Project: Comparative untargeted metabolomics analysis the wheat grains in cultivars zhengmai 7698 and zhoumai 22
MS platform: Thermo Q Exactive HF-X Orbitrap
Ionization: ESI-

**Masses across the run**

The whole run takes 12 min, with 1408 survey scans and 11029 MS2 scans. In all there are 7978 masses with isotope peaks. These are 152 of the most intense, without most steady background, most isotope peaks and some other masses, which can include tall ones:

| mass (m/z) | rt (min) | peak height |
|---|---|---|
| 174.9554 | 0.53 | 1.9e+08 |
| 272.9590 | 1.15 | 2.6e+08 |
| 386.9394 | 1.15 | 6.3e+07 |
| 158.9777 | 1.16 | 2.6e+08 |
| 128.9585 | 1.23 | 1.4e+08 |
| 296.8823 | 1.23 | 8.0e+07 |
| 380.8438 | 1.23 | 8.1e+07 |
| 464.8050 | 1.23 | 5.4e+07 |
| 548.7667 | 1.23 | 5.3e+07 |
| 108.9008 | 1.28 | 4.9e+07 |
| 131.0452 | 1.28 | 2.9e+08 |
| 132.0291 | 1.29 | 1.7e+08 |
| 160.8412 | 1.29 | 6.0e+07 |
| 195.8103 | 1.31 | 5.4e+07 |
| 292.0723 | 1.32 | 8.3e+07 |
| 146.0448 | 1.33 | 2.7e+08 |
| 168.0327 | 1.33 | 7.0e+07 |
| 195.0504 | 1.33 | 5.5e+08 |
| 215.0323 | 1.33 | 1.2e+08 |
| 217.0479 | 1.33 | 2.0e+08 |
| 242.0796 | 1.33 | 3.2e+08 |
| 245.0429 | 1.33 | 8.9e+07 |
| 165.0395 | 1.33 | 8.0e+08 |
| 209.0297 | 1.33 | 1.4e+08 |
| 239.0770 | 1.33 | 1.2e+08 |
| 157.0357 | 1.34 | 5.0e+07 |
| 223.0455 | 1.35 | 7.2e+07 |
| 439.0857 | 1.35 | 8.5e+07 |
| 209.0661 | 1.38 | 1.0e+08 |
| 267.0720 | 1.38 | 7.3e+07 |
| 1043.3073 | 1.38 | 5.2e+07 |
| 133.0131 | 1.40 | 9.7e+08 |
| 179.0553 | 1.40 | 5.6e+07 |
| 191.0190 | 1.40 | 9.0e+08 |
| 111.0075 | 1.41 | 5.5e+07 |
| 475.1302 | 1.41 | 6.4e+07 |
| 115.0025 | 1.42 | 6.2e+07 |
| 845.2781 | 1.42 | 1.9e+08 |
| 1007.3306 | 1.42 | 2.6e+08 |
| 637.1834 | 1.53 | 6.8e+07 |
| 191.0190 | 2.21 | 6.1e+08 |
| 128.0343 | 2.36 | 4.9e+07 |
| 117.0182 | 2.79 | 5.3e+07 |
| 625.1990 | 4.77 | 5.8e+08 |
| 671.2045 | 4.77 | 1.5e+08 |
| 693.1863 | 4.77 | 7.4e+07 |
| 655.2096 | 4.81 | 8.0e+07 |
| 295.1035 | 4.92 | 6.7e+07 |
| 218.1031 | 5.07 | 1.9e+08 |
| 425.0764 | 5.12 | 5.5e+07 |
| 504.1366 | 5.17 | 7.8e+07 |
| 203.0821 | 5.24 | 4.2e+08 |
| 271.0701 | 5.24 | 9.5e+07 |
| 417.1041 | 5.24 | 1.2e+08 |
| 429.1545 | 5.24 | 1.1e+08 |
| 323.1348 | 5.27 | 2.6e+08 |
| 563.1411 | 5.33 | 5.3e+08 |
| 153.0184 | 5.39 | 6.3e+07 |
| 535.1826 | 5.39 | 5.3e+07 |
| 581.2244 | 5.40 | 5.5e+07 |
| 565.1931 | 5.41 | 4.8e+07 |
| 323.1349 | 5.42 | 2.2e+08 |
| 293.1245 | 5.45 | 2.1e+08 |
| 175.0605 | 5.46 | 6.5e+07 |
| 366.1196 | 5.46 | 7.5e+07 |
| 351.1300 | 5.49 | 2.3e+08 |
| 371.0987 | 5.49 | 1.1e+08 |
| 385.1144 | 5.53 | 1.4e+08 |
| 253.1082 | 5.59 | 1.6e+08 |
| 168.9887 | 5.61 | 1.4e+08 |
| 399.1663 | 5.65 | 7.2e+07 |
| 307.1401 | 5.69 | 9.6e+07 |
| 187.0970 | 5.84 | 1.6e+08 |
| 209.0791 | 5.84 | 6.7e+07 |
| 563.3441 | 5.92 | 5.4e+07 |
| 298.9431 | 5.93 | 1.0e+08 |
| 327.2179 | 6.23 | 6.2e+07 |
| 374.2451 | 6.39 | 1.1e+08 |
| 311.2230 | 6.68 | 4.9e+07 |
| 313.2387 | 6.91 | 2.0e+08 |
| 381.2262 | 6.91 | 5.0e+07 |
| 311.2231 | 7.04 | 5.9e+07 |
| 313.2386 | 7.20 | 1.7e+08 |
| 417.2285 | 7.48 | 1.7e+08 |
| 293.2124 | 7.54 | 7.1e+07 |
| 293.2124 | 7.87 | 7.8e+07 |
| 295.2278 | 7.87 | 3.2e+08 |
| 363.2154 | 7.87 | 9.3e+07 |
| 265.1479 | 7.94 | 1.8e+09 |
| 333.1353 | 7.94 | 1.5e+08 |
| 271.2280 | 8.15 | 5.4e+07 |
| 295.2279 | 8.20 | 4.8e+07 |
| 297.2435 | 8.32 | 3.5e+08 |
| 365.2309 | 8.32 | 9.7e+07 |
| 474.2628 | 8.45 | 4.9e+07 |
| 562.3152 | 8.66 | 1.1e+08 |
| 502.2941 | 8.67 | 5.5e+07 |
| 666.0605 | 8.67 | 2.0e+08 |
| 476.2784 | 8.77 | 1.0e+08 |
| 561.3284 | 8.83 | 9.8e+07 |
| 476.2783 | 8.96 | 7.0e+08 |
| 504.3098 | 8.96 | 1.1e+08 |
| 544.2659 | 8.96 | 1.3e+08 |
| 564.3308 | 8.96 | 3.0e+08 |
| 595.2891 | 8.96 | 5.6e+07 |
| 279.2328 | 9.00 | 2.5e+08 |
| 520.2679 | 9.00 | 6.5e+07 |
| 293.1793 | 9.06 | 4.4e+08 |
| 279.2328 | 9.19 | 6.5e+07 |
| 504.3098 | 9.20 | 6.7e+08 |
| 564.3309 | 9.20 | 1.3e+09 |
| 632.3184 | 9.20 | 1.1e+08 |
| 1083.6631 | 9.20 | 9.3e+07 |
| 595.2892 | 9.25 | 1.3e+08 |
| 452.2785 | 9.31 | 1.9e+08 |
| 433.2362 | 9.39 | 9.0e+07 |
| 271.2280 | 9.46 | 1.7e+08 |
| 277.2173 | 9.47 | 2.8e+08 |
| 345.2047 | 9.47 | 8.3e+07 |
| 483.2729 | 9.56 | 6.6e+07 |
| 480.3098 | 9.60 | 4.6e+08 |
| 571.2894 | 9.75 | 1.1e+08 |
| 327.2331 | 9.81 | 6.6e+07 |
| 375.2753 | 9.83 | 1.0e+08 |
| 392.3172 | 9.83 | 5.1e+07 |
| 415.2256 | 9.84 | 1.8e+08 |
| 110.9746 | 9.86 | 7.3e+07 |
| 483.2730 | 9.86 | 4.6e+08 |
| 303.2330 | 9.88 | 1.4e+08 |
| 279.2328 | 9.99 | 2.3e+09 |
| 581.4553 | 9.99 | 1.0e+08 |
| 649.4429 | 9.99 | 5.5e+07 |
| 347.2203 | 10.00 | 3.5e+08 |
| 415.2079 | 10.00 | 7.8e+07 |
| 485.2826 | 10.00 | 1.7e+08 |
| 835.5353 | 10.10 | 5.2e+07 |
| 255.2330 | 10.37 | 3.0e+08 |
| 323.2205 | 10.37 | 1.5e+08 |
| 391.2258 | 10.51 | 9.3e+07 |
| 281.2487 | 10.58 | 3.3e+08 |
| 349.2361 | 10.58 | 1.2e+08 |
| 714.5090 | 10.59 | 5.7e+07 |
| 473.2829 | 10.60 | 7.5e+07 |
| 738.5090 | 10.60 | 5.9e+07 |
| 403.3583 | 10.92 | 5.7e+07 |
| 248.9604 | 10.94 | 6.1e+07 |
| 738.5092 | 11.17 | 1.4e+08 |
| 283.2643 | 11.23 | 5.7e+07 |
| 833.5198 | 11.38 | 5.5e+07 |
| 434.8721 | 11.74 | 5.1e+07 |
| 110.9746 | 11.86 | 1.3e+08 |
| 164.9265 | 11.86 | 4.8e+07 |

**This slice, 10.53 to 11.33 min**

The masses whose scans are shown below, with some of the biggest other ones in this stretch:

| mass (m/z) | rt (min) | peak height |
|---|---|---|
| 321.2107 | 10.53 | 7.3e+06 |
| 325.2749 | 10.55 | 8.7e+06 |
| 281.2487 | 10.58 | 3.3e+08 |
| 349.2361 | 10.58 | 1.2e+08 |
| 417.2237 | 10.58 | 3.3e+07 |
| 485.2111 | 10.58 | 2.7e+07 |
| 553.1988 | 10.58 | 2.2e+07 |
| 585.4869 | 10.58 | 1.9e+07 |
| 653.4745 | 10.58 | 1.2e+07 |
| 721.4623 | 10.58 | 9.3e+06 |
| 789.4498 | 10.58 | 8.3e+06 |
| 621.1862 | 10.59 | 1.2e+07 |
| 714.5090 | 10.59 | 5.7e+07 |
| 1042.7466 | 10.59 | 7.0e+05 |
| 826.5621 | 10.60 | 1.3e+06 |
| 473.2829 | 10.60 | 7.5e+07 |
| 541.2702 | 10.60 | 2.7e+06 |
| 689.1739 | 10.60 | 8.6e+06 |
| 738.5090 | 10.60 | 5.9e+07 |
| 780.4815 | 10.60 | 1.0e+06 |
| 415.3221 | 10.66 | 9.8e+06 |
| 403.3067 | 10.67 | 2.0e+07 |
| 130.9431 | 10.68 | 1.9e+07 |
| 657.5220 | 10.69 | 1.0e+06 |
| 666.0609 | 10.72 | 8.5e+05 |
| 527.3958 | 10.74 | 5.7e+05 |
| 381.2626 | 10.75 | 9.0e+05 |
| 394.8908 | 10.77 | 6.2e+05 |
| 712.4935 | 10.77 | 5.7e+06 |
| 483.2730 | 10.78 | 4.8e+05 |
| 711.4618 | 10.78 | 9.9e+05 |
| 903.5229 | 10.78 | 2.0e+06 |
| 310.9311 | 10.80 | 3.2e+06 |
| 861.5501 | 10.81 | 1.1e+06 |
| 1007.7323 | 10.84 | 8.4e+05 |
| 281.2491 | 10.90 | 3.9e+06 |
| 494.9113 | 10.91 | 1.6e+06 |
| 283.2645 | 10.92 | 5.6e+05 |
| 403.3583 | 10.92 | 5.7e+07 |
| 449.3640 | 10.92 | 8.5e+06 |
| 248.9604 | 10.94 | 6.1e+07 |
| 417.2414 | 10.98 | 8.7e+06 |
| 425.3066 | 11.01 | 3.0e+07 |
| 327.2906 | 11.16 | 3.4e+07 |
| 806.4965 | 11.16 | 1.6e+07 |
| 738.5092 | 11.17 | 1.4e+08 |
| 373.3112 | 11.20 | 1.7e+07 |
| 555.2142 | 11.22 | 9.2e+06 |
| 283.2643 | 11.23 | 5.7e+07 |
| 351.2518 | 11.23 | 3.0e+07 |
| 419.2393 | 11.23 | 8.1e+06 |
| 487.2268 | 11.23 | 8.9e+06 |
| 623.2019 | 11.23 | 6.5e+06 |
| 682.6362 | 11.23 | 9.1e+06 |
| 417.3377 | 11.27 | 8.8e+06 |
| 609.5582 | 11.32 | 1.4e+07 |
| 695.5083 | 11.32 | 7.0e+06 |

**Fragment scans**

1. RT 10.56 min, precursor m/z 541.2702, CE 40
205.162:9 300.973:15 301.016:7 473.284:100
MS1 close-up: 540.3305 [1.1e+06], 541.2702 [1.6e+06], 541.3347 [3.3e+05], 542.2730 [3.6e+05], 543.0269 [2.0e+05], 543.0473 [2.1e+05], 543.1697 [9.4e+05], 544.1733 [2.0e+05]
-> Tentative composition C29H43NaO6P-. Another ion of the same compound would help confirm this.

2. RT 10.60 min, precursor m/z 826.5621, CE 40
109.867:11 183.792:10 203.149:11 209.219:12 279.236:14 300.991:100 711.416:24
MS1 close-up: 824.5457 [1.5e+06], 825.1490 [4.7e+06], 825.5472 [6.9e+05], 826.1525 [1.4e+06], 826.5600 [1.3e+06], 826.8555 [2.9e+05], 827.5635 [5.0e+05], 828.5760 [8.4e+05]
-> Tentative composition C45H81NO10P-. A better scan would help confirm this. The spectrum may be mixed.

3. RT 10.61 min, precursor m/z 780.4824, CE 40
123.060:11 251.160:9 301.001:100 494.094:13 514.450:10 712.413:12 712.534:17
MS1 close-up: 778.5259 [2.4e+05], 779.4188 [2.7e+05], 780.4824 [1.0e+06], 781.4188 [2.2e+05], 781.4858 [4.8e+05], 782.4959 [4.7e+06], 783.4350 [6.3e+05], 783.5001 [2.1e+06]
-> Tentative composition C42H71NO10P-.

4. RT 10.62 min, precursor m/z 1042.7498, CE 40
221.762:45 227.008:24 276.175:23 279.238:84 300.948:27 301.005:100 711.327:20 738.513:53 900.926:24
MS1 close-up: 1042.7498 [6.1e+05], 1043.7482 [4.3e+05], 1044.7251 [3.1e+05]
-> Tentative composition C61H105NO10P-.

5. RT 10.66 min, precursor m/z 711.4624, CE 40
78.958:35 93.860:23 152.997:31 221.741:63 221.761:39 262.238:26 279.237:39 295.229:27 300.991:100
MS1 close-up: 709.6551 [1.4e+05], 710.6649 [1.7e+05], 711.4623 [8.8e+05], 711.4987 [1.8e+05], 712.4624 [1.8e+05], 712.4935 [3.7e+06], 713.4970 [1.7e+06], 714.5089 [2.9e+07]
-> Tentative composition C39H68O9P-. A better scan would help confirm this.

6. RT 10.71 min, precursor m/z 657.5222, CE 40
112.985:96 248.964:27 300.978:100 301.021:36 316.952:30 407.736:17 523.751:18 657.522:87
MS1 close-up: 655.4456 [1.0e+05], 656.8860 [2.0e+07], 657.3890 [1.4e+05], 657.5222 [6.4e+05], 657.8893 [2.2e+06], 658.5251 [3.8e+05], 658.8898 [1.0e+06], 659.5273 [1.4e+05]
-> Likely inorganic or metal-containing ion. The spectrum may be mixed.

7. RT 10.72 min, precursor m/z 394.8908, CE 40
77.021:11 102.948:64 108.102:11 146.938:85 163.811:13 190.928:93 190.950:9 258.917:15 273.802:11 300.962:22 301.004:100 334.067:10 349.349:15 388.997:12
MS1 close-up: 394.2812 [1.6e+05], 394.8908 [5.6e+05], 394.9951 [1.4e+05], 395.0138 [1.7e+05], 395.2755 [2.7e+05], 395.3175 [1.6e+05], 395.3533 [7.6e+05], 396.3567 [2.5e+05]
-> Likely inorganic or metal-containing ion. The spectrum may be mixed.

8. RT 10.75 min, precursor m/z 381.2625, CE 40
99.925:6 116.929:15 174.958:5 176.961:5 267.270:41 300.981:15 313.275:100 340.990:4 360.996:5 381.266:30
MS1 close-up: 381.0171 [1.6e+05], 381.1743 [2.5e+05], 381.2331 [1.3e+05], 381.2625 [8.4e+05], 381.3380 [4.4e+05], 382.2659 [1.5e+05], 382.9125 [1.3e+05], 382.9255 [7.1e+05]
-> Tentative composition C20H38NaO5-. Another ion of the same compound would help confirm this. The spectrum may be mixed.

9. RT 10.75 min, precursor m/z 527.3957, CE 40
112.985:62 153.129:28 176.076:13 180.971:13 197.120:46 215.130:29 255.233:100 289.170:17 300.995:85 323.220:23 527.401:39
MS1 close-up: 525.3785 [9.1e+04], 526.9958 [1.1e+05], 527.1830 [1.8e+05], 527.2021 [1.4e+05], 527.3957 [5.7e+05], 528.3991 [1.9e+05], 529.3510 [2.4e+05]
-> Tentative composition C30H55O7-.

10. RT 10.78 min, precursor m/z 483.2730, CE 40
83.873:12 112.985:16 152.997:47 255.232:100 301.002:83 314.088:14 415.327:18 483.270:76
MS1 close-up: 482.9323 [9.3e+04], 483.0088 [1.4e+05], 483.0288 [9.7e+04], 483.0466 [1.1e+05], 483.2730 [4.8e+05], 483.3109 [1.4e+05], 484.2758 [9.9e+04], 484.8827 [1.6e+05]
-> Tentative composition C22H44O9P-. The spectrum may be mixed.

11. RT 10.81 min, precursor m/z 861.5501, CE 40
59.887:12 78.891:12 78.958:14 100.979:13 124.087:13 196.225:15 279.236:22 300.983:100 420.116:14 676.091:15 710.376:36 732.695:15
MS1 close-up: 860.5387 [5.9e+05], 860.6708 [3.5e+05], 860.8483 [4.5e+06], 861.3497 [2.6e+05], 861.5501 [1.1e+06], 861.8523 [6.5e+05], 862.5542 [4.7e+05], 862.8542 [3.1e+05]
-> Tentative composition C45H82O13P-. The spectrum may be mixed.

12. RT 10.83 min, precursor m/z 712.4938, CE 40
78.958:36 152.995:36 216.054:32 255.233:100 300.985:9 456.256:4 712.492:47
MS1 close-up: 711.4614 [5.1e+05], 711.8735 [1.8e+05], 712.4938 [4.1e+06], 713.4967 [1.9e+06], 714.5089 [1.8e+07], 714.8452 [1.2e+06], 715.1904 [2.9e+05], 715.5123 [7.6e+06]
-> C39H71NO8P-; most likely C39H72NO8P as [M-H]-. No structure assigned. Class: Glycerophospholipids.
Ranked candidates for C39H72NO8P [M-H]-: CCC=CCC=CCC=CCCCCCCCC(=O)NCCOP(=O)(O)OCC(O)COC(=O)CCCCCCCCCCCCCCC (0.46) | something else (0.54)
Peak assignments: 78.958: O3P- | 152.995: C3H6O5P- | 216.054: C9H13O4P-• | 712.492: precursor

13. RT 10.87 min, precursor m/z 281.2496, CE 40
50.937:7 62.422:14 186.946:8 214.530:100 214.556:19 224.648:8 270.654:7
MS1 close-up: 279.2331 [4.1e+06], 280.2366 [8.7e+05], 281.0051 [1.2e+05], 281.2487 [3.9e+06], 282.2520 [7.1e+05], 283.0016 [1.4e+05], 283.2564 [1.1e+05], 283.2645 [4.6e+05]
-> Composition C18H33O2-; not identified further. A better scan would help confirm this. Some main peaks are unassigned, so the spectrum may be mixed.

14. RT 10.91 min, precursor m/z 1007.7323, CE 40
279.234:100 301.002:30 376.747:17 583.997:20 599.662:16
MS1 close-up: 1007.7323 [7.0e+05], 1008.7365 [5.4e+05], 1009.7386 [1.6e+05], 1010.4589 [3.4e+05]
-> Tentative composition C58H104O11P-.

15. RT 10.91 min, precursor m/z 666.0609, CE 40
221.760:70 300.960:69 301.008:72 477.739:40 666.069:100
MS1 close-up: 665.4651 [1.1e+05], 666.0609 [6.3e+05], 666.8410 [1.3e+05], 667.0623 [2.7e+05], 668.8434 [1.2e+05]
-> Likely inorganic or metal-containing ion.

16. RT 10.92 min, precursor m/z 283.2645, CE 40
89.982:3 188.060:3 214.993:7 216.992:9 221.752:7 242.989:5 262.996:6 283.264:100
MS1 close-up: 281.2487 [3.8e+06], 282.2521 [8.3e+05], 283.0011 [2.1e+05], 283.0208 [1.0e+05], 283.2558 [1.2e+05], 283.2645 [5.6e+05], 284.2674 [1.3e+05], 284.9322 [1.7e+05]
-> Tentative composition C18H35O2-.

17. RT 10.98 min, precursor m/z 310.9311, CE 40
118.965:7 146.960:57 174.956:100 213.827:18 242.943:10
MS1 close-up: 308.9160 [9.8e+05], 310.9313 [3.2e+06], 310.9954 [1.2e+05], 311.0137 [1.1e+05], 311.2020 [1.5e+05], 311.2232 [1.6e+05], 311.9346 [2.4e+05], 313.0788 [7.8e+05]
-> Likely inorganic or metal-containing ion.

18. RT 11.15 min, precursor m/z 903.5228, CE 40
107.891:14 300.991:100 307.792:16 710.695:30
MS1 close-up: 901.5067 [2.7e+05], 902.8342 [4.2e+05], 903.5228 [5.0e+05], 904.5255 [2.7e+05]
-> Tentative composition C46H80O15P-. Another ion of the same compound would help confirm this.

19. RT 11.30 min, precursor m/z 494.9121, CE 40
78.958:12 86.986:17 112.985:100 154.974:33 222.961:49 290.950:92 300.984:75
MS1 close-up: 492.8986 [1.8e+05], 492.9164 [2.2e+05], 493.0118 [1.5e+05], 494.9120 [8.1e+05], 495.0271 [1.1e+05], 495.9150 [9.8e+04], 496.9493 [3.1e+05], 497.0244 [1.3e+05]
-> Likely inorganic or metal-containing ion.

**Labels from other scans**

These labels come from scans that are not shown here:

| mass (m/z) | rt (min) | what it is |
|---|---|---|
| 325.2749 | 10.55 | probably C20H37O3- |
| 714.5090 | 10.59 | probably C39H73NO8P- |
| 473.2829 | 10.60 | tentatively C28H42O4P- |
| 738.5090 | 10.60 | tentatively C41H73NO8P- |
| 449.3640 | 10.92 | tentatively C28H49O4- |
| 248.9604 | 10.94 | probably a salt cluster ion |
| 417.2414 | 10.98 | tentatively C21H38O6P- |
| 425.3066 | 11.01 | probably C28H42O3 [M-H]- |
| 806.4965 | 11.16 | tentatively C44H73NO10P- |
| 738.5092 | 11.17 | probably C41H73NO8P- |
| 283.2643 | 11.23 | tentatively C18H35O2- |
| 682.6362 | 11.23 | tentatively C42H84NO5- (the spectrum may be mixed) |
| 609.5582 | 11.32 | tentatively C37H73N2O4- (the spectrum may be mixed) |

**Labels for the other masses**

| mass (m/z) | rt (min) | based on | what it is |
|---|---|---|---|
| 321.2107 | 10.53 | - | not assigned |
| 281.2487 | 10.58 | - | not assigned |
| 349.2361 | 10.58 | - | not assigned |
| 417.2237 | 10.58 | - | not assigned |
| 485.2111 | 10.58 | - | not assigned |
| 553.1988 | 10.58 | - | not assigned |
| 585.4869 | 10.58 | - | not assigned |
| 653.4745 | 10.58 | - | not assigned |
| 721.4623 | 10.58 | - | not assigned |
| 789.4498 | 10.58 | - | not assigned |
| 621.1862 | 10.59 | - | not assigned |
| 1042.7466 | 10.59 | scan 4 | tentatively C61H105NO10P- |
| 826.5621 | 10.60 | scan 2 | tentatively C45H81NO10P- (the spectrum may be mixed) |
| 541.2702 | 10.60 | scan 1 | tentatively C29H43NaO6P- |
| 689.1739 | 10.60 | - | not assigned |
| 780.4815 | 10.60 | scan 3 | tentatively C42H71NO10P- |
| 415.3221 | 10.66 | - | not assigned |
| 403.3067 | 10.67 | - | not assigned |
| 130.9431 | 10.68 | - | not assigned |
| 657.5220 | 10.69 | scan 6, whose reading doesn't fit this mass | not assigned |
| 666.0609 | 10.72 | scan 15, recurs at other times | probably an inorganic or metal-containing ion (perhaps background, or a peak's tail) |
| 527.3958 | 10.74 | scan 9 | tentatively C30H55O7- |
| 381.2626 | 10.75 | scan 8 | tentatively C20H38NaO5- (the spectrum may be mixed) |
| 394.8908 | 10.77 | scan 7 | probably an inorganic or metal-containing ion |
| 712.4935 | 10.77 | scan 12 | probably C39H72NO8P [M-H]- |
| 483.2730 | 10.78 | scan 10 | tentatively C22H44O9P- (the spectrum may be mixed) |
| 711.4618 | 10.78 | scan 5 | tentatively C39H68O9P- |
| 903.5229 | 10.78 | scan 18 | tentatively C46H80O15P- |
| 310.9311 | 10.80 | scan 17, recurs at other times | probably an inorganic or metal-containing ion (perhaps background, or a peak's tail) |
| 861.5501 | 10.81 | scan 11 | tentatively C45H82O13P- (the spectrum may be mixed) |
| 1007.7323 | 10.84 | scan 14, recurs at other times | tentatively C58H104O11P- (perhaps background, or a peak's tail) |
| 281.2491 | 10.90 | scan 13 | probably C18H33O2- (the spectrum may be mixed) |
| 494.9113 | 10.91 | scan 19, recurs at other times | probably an inorganic or metal-containing ion (perhaps background, or a peak's tail) |
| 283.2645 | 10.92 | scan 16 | tentatively C18H35O2- |
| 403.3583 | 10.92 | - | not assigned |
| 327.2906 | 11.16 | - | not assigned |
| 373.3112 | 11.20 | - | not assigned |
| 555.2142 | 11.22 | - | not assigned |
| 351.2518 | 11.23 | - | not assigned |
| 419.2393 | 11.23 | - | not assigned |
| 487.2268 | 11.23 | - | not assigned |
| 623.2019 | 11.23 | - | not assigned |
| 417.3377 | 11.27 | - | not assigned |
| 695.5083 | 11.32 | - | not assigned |